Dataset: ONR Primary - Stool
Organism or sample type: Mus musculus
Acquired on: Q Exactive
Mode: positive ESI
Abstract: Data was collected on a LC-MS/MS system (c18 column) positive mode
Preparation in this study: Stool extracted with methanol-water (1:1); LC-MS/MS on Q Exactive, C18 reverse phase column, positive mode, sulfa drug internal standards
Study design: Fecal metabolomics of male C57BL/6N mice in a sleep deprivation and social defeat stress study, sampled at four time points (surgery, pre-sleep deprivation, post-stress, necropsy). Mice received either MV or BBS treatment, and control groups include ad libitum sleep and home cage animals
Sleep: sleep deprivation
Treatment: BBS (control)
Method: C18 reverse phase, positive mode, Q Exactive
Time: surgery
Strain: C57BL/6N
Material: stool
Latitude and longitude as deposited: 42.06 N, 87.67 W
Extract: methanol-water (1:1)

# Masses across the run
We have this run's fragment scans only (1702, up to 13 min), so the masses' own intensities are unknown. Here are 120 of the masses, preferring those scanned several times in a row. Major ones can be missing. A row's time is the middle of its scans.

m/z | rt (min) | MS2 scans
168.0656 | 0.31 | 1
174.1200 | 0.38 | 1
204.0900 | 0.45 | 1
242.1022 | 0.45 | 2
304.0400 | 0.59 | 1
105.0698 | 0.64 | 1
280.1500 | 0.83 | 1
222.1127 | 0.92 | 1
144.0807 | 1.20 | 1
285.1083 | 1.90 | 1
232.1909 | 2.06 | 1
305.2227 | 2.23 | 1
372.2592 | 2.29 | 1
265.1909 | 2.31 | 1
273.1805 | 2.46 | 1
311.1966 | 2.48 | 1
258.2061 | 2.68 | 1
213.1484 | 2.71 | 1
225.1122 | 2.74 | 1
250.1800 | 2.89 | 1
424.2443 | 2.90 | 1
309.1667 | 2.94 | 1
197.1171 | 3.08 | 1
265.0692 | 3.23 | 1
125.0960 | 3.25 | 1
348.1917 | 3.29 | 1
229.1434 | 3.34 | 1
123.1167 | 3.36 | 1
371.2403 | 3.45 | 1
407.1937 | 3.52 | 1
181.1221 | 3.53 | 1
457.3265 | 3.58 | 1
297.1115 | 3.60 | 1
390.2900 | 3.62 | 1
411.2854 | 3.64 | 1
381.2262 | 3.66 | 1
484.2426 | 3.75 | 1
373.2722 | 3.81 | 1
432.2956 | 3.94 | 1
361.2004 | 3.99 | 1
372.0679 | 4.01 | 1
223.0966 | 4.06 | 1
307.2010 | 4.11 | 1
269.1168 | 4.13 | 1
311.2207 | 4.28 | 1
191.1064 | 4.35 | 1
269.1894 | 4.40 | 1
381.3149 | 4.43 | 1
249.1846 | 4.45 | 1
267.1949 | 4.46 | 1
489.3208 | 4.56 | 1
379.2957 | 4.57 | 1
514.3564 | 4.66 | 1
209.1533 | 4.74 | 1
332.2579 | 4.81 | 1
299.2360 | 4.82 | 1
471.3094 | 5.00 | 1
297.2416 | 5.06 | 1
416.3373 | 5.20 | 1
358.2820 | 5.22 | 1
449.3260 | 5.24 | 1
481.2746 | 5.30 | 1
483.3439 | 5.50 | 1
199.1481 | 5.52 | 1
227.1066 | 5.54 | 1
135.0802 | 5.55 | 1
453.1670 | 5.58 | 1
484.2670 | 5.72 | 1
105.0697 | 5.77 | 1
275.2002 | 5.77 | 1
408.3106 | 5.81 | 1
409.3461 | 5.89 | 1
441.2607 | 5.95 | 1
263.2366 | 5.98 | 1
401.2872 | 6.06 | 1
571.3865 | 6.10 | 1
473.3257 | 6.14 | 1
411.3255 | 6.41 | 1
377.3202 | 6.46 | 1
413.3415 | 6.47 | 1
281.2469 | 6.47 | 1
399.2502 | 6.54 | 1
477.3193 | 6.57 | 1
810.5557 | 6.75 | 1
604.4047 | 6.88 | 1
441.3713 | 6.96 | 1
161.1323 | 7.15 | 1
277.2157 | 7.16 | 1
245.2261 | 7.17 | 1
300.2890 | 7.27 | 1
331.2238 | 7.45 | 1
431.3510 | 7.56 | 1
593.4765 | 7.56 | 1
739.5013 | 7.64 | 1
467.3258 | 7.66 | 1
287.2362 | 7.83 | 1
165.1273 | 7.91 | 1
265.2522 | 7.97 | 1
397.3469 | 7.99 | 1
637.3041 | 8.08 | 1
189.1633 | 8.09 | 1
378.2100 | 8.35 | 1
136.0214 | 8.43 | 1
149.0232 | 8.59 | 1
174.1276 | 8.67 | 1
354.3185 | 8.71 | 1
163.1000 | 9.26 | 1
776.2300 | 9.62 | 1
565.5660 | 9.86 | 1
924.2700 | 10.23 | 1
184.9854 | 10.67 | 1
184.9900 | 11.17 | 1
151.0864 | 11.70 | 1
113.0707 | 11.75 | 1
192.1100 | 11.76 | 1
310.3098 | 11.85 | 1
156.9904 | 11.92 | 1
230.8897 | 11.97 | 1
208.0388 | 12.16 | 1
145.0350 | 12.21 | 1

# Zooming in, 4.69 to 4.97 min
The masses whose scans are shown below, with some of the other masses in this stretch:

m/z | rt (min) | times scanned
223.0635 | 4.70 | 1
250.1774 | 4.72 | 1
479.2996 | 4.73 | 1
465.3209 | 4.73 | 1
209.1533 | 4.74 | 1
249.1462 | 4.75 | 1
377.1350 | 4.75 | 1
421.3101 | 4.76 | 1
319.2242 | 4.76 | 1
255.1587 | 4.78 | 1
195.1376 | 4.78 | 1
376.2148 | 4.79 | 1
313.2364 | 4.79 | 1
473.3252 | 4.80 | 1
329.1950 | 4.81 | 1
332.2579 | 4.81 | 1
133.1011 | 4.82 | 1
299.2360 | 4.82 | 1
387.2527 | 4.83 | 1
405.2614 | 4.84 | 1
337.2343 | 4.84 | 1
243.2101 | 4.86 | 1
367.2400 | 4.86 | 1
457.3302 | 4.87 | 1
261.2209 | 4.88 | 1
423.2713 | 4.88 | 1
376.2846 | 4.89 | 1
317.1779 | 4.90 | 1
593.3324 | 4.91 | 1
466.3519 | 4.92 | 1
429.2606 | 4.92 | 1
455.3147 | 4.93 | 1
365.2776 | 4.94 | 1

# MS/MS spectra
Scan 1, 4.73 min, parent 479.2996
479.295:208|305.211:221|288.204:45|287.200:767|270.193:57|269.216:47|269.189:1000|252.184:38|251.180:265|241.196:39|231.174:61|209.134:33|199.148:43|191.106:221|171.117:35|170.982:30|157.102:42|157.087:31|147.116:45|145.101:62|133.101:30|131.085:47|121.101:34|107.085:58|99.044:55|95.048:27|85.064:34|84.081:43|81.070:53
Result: C27H43O7+; most likely C27H42O7 as [M+H]+. No structure assigned. (p = 0.94). Class: Steroids and steroid derivatives.
Peak formulas, by exact mass: 81.070 = C6H9+ | 99.044 = C5H7O2+ | 107.085 = C8H11+ | 131.085 = C10H11+ | 145.101 = C11H13+ | 147.116 = C11H15+ | 157.102 = C12H13+ | 191.106 = C12H15O2+ | 199.148 = C15H19+ | 231.174 = C16H23O+ | 251.180 = C19H23+ | 269.189 = C19H25O+ | 287.200 = C19H27O2+ | 305.211 = C19H29O3+ | 479.295 = C27H43O7+ precursor

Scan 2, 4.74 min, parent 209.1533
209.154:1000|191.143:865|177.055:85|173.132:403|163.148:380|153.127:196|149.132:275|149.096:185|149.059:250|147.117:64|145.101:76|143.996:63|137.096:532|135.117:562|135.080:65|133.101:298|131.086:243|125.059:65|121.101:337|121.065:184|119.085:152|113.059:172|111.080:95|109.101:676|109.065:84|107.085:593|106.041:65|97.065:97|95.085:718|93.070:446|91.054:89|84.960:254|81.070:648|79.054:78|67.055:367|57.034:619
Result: Ion formula C13H21O2+; adduct and structure open. (p = 1.00).
Peak formulas, by exact mass: 57.034 = C3H5O+ | 67.055 = C5H7+ | 79.054 = C6H7+ | 81.070 = C6H9+ | 91.054 = C7H7+ | 93.070 = C7H9+ | 95.085 = C7H11+ | 97.065 = C6H9O+ | 107.085 = C8H11+ | 109.065 = C7H9O+ | 109.101 = C8H13+ | 111.080 = C7H11O+ (C6H10O lost) | 113.059 = C6H9O2+ (C7H12 lost) | 119.085 = C9H11+ (C4H10O2 lost) | 121.065 = C8H9O+ (C5H12O lost) | 121.101 = C9H13+ (C4H8O2 lost) | 125.059 = C7H9O2+ (C6H12 lost) | 131.086 = C10H11+ | 133.101 = C10H13+ (C3H8O2 lost) | 135.080 = C9H11O+ (C4H10O lost) | 135.117 = C10H15+ (C3H6O2 lost) | 137.096 = C9H13O+ (C4H8O lost) | 145.101 = C11H13+ | 147.117 = C11H15+ (C2H6O2 lost) | 149.096 = C10H13O+ (C3H8O lost) | 149.132 = C11H17+ (C2H4O2 lost) | 153.127 = C10H17O+ (C3H4O lost) | 163.148 = C12H19+ (CH2O2 lost) | 173.132 = C13H17+ (2 H2O lost) | 191.143 = C13H19O+ (H2O lost) | 209.154 = C13H21O2+ precursor

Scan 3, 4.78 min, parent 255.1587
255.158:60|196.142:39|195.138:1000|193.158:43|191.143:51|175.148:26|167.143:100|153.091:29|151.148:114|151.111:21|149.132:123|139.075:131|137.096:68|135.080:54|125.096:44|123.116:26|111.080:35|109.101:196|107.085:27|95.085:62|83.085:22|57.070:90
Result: Ion formula C14H23O4+; adduct and structure open. (p = 0.99).
Peak formulas, by exact mass: 57.070 = C4H9+ | 95.085 = C7H11+ | 109.101 = C8H13+ | 125.096 = C8H13O+ | 135.080 = C9H11O+ | 137.096 = C9H13O+ | 139.075 = C8H11O2+ | 149.132 = C11H17+ | 151.148 = C11H19+ | 167.143 = C11H19O+ (C3H4O3 lost) | 191.143 = C13H19O+ (CH2O2 + H2O lost) | 193.158 = C13H21O+ (CH2O3 lost) | 195.138 = C12H19O2+ (C2H4O2 lost) | 255.158 = C14H23O4+ precursor

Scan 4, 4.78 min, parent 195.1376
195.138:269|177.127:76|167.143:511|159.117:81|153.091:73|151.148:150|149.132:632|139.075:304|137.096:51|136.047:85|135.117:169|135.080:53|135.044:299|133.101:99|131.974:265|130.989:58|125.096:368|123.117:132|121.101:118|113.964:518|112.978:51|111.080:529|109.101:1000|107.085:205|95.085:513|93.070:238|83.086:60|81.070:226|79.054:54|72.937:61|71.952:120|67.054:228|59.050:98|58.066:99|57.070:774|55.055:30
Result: Ion formula C12H19O2+; adduct and structure open. (p = 1.00).
Peak formulas, by exact mass: 57.070 = C4H9+ | 59.050 = C3H7O+ | 67.054 = C5H7+ | 79.054 = C6H7+ | 81.070 = C6H9+ | 83.086 = C6H11+ | 93.070 = C7H9+ | 95.085 = C7H11+ | 107.085 = C8H11+ (C4H8O2 lost) | 109.101 = C8H13+ (C4H6O2 lost) | 111.080 = C7H11O+ (C5H8O lost) | 121.101 = C9H13+ (C3H6O2 lost) | 123.117 = C9H15+ (C3H4O2 lost) | 125.096 = C8H13O+ (C4H6O lost) | 133.101 = C10H13+ (C2H6O2 lost) | 135.080 = C9H11O+ (C3H8O lost) | 135.117 = C10H15+ (C2H4O2 lost) | 137.096 = C9H13O+ (C3H6O lost) | 139.075 = C8H11O2+ (C4H8 lost) | 149.132 = C11H17+ (CH2O2 lost) | 151.148 = C11H19+ (CO2 lost) | 153.091 = C9H13O2+ (C3H6 lost) | 159.117 = C12H15+ (2 H2O lost) | 167.143 = C11H19O+ (CO lost) | 177.127 = C12H17O+ (H2O lost) | 195.138 = C12H19O2+ precursor

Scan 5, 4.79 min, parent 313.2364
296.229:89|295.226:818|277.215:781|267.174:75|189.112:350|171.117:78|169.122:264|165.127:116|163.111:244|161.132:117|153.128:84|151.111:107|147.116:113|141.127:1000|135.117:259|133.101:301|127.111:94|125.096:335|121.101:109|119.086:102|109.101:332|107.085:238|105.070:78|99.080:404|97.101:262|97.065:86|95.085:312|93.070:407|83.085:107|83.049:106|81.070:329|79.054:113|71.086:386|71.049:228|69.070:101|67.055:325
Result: Ion formula C18H33O4+; adduct and structure open. (p = 1.00).
Peak formulas, by exact mass: 67.055 = C5H7+ | 69.070 = C5H9+ | 71.049 = C4H7O+ | 71.086 = C5H11+ | 79.054 = C6H7+ | 81.070 = C6H9+ | 83.049 = C5H7O+ | 83.085 = C6H11+ | 93.070 = C7H9+ | 95.085 = C7H11+ | 97.065 = C6H9O+ | 97.101 = C7H13+ | 99.080 = C6H11O+ | 105.070 = C8H9+ | 107.085 = C8H11+ | 109.101 = C8H13+ | 119.086 = C9H11+ | 121.101 = C9H13+ | 125.096 = C8H13O+ | 127.111 = C8H15O+ | 133.101 = C10H13+ | 135.117 = C10H15+ | 141.127 = C9H17O+ | 147.116 = C11H15+ | 151.111 = C10H15O+ | 153.128 = C10H17O+ | 161.132 = C12H17+ | 163.111 = C11H15O+ | 165.127 = C11H17O+ | 169.122 = C10H17O2+ | 171.117 = C13H15+ | 189.112 = C9H17O4+ | 277.215 = C18H29O2+ (2 H2O lost) | 295.226 = C18H31O3+ (H2O lost)

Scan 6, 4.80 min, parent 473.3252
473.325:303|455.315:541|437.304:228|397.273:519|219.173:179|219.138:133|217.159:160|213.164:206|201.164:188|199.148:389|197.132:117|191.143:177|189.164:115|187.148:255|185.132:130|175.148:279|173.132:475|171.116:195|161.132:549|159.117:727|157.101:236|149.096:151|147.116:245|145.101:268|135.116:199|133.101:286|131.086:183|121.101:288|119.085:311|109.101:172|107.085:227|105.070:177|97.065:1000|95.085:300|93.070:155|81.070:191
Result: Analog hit: Asiatic Acid | CC1CCC2(C(=O)O)CCC3(C)C(=CCC4C5(C)CC(O)C(O)C(C)(CO)C5CCC43C)C2C1C | [M+H-H2O]+ | delta +1.9793 | +O -CH2. That gives C29H45O5+. Treat the relationship as a lead only.
Peak formulas, by exact mass: 81.070 = C6H9+ | 93.070 = C7H9+ | 95.085 = C7H11+ | 97.065 = C6H9O+ | 105.070 = C8H9+ | 107.085 = C8H11+ | 109.101 = C8H13+ | 119.085 = C9H11+ | 121.101 = C9H13+ | 131.086 = C10H11+ | 133.101 = C10H13+ | 135.116 = C10H15+ | 145.101 = C11H13+ | 147.116 = C11H15+ | 149.096 = C10H13O+ | 157.101 = C12H13+ | 159.117 = C12H15+ | 161.132 = C12H17+ | 171.116 = C13H15+ | 173.132 = C13H17+ | 175.148 = C13H19+ | 187.148 = C14H19+ | 189.164 = C14H21+ | 191.143 = C13H19O+ | 199.148 = C15H19+ | 201.164 = C15H21+ | 213.164 = C16H21+ | 217.159 = C15H21O+ | 219.173 = C15H23O+ | 437.304 = C29H41O3+ (2 H2O lost) | 455.315 = C29H43O4+ (H2O lost) | 473.325 = C29H45O5+ precursor

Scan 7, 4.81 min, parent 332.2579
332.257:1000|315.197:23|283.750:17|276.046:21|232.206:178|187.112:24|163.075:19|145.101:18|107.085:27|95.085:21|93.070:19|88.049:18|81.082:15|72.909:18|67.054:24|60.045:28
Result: Ion formula C21H34NO2+; adduct and structure open. (p = 0.99).
Ranked candidates for C21H33NO2 [M+H]+: CC=C(C)C(=O)OC1CC2CC(C)CC34C2CCCN3CCCC14 (in silico) 7% | CC(C)(C)OC(=O)N1CC2C3CCCC3=CCC2C2CCCCC21 3% | something else 90%
Peak formulas, by exact mass: 60.045 = C2H6NO+ | 67.054 = C5H7+ | 93.070 = C7H9+ | 95.085 = C7H11+ | 107.085 = C8H11+ | 145.101 = C11H13+ | 163.075 = C10H11O2+ | 187.112 = C13H15O+ | 232.206 = C16H26N+ | 332.257 = C21H34NO2+ precursor

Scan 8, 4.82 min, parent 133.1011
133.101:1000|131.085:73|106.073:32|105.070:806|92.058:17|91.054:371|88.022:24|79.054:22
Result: Ion formula C10H13+; adduct and structure open. (p = 1.00).
Peak formulas, by exact mass: 91.054 = C7H7+ (C3H6 lost) | 105.070 = C8H9+ (C2H4 lost) | 133.101 = C10H13+ precursor

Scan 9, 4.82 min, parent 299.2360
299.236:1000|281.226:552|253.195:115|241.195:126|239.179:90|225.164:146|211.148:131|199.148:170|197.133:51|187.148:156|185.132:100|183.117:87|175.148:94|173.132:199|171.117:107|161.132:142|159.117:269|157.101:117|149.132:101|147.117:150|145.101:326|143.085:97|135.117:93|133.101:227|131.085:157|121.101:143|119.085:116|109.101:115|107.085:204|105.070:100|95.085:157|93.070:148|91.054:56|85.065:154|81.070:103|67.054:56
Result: Ion formula C21H31O+; adduct and structure open. (p = 1.00). Class: Steroids and steroid derivatives.
Ranked candidates for C21H32O2 [M+H-H2O]+: 5beta-pregnan-3,20-dione, CC(=O)C1CCC2C3CCC4CC(=O)CCC4(C)C3CCC12C 22% | CC(=O)C1CCC2C3CC=C4CCCCC4(C)C3C(O)CC12C 7% | CC(=O)C1CCC2C3CCC4CC=CCC4(C)C3CC(O)C12C (in silico) 3% | something else 68%
Peak formulas, by exact mass: 67.054 = C5H7+ | 81.070 = C6H9+ | 85.065 = C5H9O+ | 91.054 = C7H7+ | 93.070 = C7H9+ | 95.085 = C7H11+ | 105.070 = C8H9+ | 107.085 = C8H11+ | 109.101 = C8H13+ | 119.085 = C9H11+ | 121.101 = C9H13+ | 131.085 = C10H11+ | 133.101 = C10H13+ | 135.117 = C10H15+ | 143.085 = C11H11+ | 145.101 = C11H13+ | 147.117 = C11H15+ | 149.132 = C11H17+ | 157.101 = C12H13+ | 159.117 = C12H15+ | 161.132 = C12H17+ | 171.117 = C13H15+ | 173.132 = C13H17+ | 175.148 = C13H19+ | 183.117 = C14H15+ | 185.132 = C14H17+ | 187.148 = C14H19+ | 197.133 = C15H17+ | 199.148 = C15H19+ | 211.148 = C16H19+ (C5H12O lost) | 225.164 = C17H21+ (C4H10O lost) | 239.179 = C18H23+ (C3H8O lost) | 241.195 = C18H25+ (C3H6O lost) | 253.195 = C19H25+ (C2H6O lost) | 281.226 = C21H29+ (H2O lost) | 299.236 = C21H31O+ precursor

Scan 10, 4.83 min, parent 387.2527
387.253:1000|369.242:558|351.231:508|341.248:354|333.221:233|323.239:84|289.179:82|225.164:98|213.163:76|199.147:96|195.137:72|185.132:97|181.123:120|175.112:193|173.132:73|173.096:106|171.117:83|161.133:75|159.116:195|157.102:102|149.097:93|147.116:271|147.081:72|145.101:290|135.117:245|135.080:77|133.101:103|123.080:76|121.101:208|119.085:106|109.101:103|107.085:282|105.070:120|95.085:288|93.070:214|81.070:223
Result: Ion formula C24H35O4+; adduct and structure open. (p = 1.00). Class: Steroids and steroid derivatives.
Peak formulas, by exact mass: 81.070 = C6H9+ | 93.070 = C7H9+ | 95.085 = C7H11+ | 105.070 = C8H9+ | 107.085 = C8H11+ | 109.101 = C8H13+ | 119.085 = C9H11+ | 121.101 = C9H13+ | 123.080 = C8H11O+ | 133.101 = C10H13+ | 135.080 = C9H11O+ | 135.117 = C10H15+ | 145.101 = C11H13+ | 147.081 = C10H11O+ | 147.116 = C11H15+ | 149.097 = C10H13O+ | 159.116 = C12H15+ | 161.133 = C12H17+ | 171.117 = C13H15+ | 173.096 = C12H13O+ | 173.132 = C13H17+ | 175.112 = C12H15O+ | 181.123 = C11H17O2+ | 185.132 = C14H17+ | 195.137 = C12H19O2+ | 199.147 = C15H19+ | 213.163 = C16H21+ | 225.164 = C17H21+ | 289.179 = C18H25O3+ (C6H10O lost) | 333.221 = C24H29O+ (3 H2O lost) | 341.248 = C23H33O2+ (CH2O2 lost) | 351.231 = C24H31O2+ (2 H2O lost) | 369.242 = C24H33O3+ (H2O lost) | 387.253 = C24H35O4+ precursor

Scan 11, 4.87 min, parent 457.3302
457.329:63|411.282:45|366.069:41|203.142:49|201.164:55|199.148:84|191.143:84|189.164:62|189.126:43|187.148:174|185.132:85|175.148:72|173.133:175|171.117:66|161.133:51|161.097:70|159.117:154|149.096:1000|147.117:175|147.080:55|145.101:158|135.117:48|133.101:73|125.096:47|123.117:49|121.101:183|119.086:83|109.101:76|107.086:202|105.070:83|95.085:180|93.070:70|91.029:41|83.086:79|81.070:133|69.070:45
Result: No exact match. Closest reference: a known compound, COC(=O)C1(C)CCC2(C)CCC3(C)C(=C2C1)CC(=O)C1C2(C)CCC(=O)C(C)(C)C2CCC13C ([M+H]+ 483.3469), shifted by -26.0157 (-C2H2). That gives C29H44O4 ([M+H]+). The formula is firmer than the structure.
Peak formulas, by exact mass: 69.070 = C5H9+ | 81.070 = C6H9+ | 83.086 = C6H11+ | 93.070 = C7H9+ | 95.085 = C7H11+ | 105.070 = C8H9+ | 107.086 = C8H11+ | 109.101 = C8H13+ | 119.086 = C9H11+ | 121.101 = C9H13+ | 123.117 = C9H15+ | 133.101 = C10H13+ | 135.117 = C10H15+ | 145.101 = C11H13+ | 147.117 = C11H15+ | 149.096 = C10H13O+ | 159.117 = C12H15+ | 161.097 = C11H13O+ | 161.133 = C12H17+ | 171.117 = C13H15+ | 173.133 = C13H17+ | 175.148 = C13H19+ | 187.148 = C14H19+ | 189.164 = C14H21+ | 191.143 = C13H19O+ | 199.148 = C15H19+ | 457.329 = C29H45O4+ precursor

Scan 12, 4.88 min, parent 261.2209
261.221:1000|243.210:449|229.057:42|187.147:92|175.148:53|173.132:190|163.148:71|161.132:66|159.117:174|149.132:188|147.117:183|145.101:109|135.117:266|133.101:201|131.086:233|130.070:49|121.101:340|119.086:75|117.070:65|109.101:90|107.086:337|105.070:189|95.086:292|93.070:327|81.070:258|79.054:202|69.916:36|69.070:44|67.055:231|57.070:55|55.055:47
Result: Ion formula C18H29O+; adduct and structure open. (p = 1.00).
Peak formulas, by exact mass: 55.055 = C4H7+ | 57.070 = C4H9+ | 67.055 = C5H7+ | 69.070 = C5H9+ | 79.054 = C6H7+ | 81.070 = C6H9+ | 93.070 = C7H9+ | 95.086 = C7H11+ | 105.070 = C8H9+ | 107.086 = C8H11+ | 109.101 = C8H13+ | 117.070 = C9H9+ | 119.086 = C9H11+ | 121.101 = C9H13+ | 131.086 = C10H11+ | 133.101 = C10H13+ | 135.117 = C10H15+ | 145.101 = C11H13+ | 147.117 = C11H15+ | 149.132 = C11H17+ | 159.117 = C12H15+ | 161.132 = C12H17+ | 163.148 = C12H19+ (C6H10O lost) | 173.132 = C13H17+ (C5H12O lost) | 175.148 = C13H19+ (C5H10O lost) | 187.147 = C14H19+ (C4H10O lost) | 243.210 = C18H27+ (H2O lost) | 261.221 = C18H29O+ precursor

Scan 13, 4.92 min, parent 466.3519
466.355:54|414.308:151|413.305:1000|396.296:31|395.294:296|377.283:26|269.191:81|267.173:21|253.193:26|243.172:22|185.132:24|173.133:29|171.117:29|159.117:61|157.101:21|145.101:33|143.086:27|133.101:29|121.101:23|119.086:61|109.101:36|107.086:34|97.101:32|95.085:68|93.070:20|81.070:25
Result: Level 3: related to the [M+NH4]+ ion of trihydroxycholestanoic acid, CC(CCCC(C)C1CCC2C3C(O)CC4CC(O)CCC4(C)C3CC(O)C12C)C(=O)O, with -H2 (-2.0157 Da). Ion C27H48NO5+, neutral C27H44O5. Treat the relationship as a lead only.
Peak formulas, by exact mass: 81.070 = C6H9+ | 93.070 = C7H9+ | 95.085 = C7H11+ | 97.101 = C7H13+ | 107.086 = C8H11+ | 109.101 = C8H13+ | 119.086 = C9H11+ | 121.101 = C9H13+ | 133.101 = C10H13+ | 143.086 = C11H11+ | 145.101 = C11H13+ | 157.101 = C12H13+ | 159.117 = C12H15+ | 171.117 = C13H15+ | 173.133 = C13H17+ | 185.132 = C14H17+ | 377.283 = C27H37O+ | 395.294 = C27H39O2+ | 413.305 = C27H41O3+ (2 H2O + NH3 lost) | 466.355 = C27H48NO5+ precursor

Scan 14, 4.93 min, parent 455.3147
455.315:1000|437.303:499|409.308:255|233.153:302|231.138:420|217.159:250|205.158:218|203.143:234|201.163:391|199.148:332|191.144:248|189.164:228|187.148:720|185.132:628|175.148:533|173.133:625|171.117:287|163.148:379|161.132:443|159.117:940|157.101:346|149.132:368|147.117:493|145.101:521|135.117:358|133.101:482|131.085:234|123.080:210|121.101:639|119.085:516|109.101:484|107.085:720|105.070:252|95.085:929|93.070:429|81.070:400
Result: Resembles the [M+H-H2O]+ spectrum of Asiatic Acid (CC1CCC2(C(=O)O)CCC3(C)C(=CCC4C5(C)CC(O)C(O)C(C)(CO)C5CCC43C)C2C1C, m/z 471.3469); the precursor differs by -CH4. That gives C29H43O4+. Treat the relationship as a lead only.
Peak formulas, by exact mass: 81.070 = C6H9+ | 93.070 = C7H9+ | 95.085 = C7H11+ | 105.070 = C8H9+ | 107.085 = C8H11+ | 109.101 = C8H13+ | 119.085 = C9H11+ | 121.101 = C9H13+ | 131.085 = C10H11+ | 133.101 = C10H13+ | 135.117 = C10H15+ | 145.101 = C11H13+ | 147.117 = C11H15+ | 149.132 = C11H17+ | 157.101 = C12H13+ | 159.117 = C12H15+ | 161.132 = C12H17+ | 163.148 = C12H19+ | 171.117 = C13H15+ | 173.133 = C13H17+ | 175.148 = C13H19+ | 185.132 = C14H17+ | 187.148 = C14H19+ | 189.164 = C14H21+ | 191.144 = C13H19O+ | 199.148 = C15H19+ | 201.163 = C15H21+ | 203.143 = C14H19O+ | 205.158 = C14H21O+ | 231.138 = C15H19O2+ | 409.308 = C28H41O2+ (CH2O2 lost) | 437.303 = C29H41O3+ (H2O lost) | 455.315 = C29H43O4+ precursor

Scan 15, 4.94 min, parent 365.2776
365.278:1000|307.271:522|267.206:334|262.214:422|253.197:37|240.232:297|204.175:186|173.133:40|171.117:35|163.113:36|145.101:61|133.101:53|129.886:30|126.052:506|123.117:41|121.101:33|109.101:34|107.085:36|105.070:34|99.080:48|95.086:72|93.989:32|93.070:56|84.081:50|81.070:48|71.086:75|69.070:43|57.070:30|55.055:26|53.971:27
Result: Ion formula C19H38N2NaO3+; adduct and structure open. Another ion of the same compound would help confirm this. (p = 0.98).
Peak formulas, by exact mass: 55.055 = C4H7+ | 57.070 = C4H9+ | 69.070 = C5H9+ | 71.086 = C5H11+ | 81.070 = C6H9+ | 84.081 = C5H10N+ | 93.070 = C7H9+ | 93.989 = C2HNNaO2+ | 95.086 = C7H11+ | 99.080 = C6H11O+ | 105.070 = C8H9+ | 107.085 = C8H11+ | 109.101 = C8H13+ | 121.101 = C9H13+ | 123.117 = C9H15+ | 126.052 = C4H9NNaO2+ | 133.101 = C10H13+ | 145.101 = C11H13+ | 171.117 = C13H15+ | 173.133 = C13H17+ | 240.232 = C15H30NO+ | 262.214 = C15H29NNaO+ | 267.206 = C15H27N2O2+ | 307.271 = C17H36N2NaO+ (C2H2O2 lost) | 365.278 = C19H38N2NaO3+ precursor

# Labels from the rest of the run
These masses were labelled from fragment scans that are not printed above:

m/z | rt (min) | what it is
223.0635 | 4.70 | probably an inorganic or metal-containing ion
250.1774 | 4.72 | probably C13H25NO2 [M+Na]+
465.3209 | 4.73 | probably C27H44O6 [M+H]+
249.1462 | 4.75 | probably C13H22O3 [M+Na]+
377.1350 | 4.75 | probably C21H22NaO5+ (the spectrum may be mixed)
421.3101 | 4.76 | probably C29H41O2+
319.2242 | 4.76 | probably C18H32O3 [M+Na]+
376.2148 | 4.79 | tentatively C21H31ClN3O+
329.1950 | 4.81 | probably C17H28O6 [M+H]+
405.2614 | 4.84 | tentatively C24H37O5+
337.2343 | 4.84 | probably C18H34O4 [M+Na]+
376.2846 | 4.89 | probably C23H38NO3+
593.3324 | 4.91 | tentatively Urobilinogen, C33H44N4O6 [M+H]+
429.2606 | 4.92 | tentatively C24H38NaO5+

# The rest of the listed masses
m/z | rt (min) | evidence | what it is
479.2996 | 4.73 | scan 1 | probably C27H42O7 [M+H]+
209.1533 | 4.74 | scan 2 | C13H21O2+
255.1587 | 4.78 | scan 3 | C14H23O4+
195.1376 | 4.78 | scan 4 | C12H19O2+
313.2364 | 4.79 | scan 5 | C18H33O4+
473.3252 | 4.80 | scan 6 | C29H45O5+
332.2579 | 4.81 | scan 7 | C21H34NO2+
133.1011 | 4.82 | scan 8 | C10H13+
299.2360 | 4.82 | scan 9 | C21H31O+
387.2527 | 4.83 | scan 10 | C24H35O4+
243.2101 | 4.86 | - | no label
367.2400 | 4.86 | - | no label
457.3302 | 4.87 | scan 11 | probably C29H44O4 [M+H]+
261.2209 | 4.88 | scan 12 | C18H29O+
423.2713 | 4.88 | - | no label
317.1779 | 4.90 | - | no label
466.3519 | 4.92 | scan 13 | probably C27H44O5 [M+NH4]+
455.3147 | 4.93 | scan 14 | C29H43O4+
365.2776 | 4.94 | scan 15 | probably C19H38N2NaO3+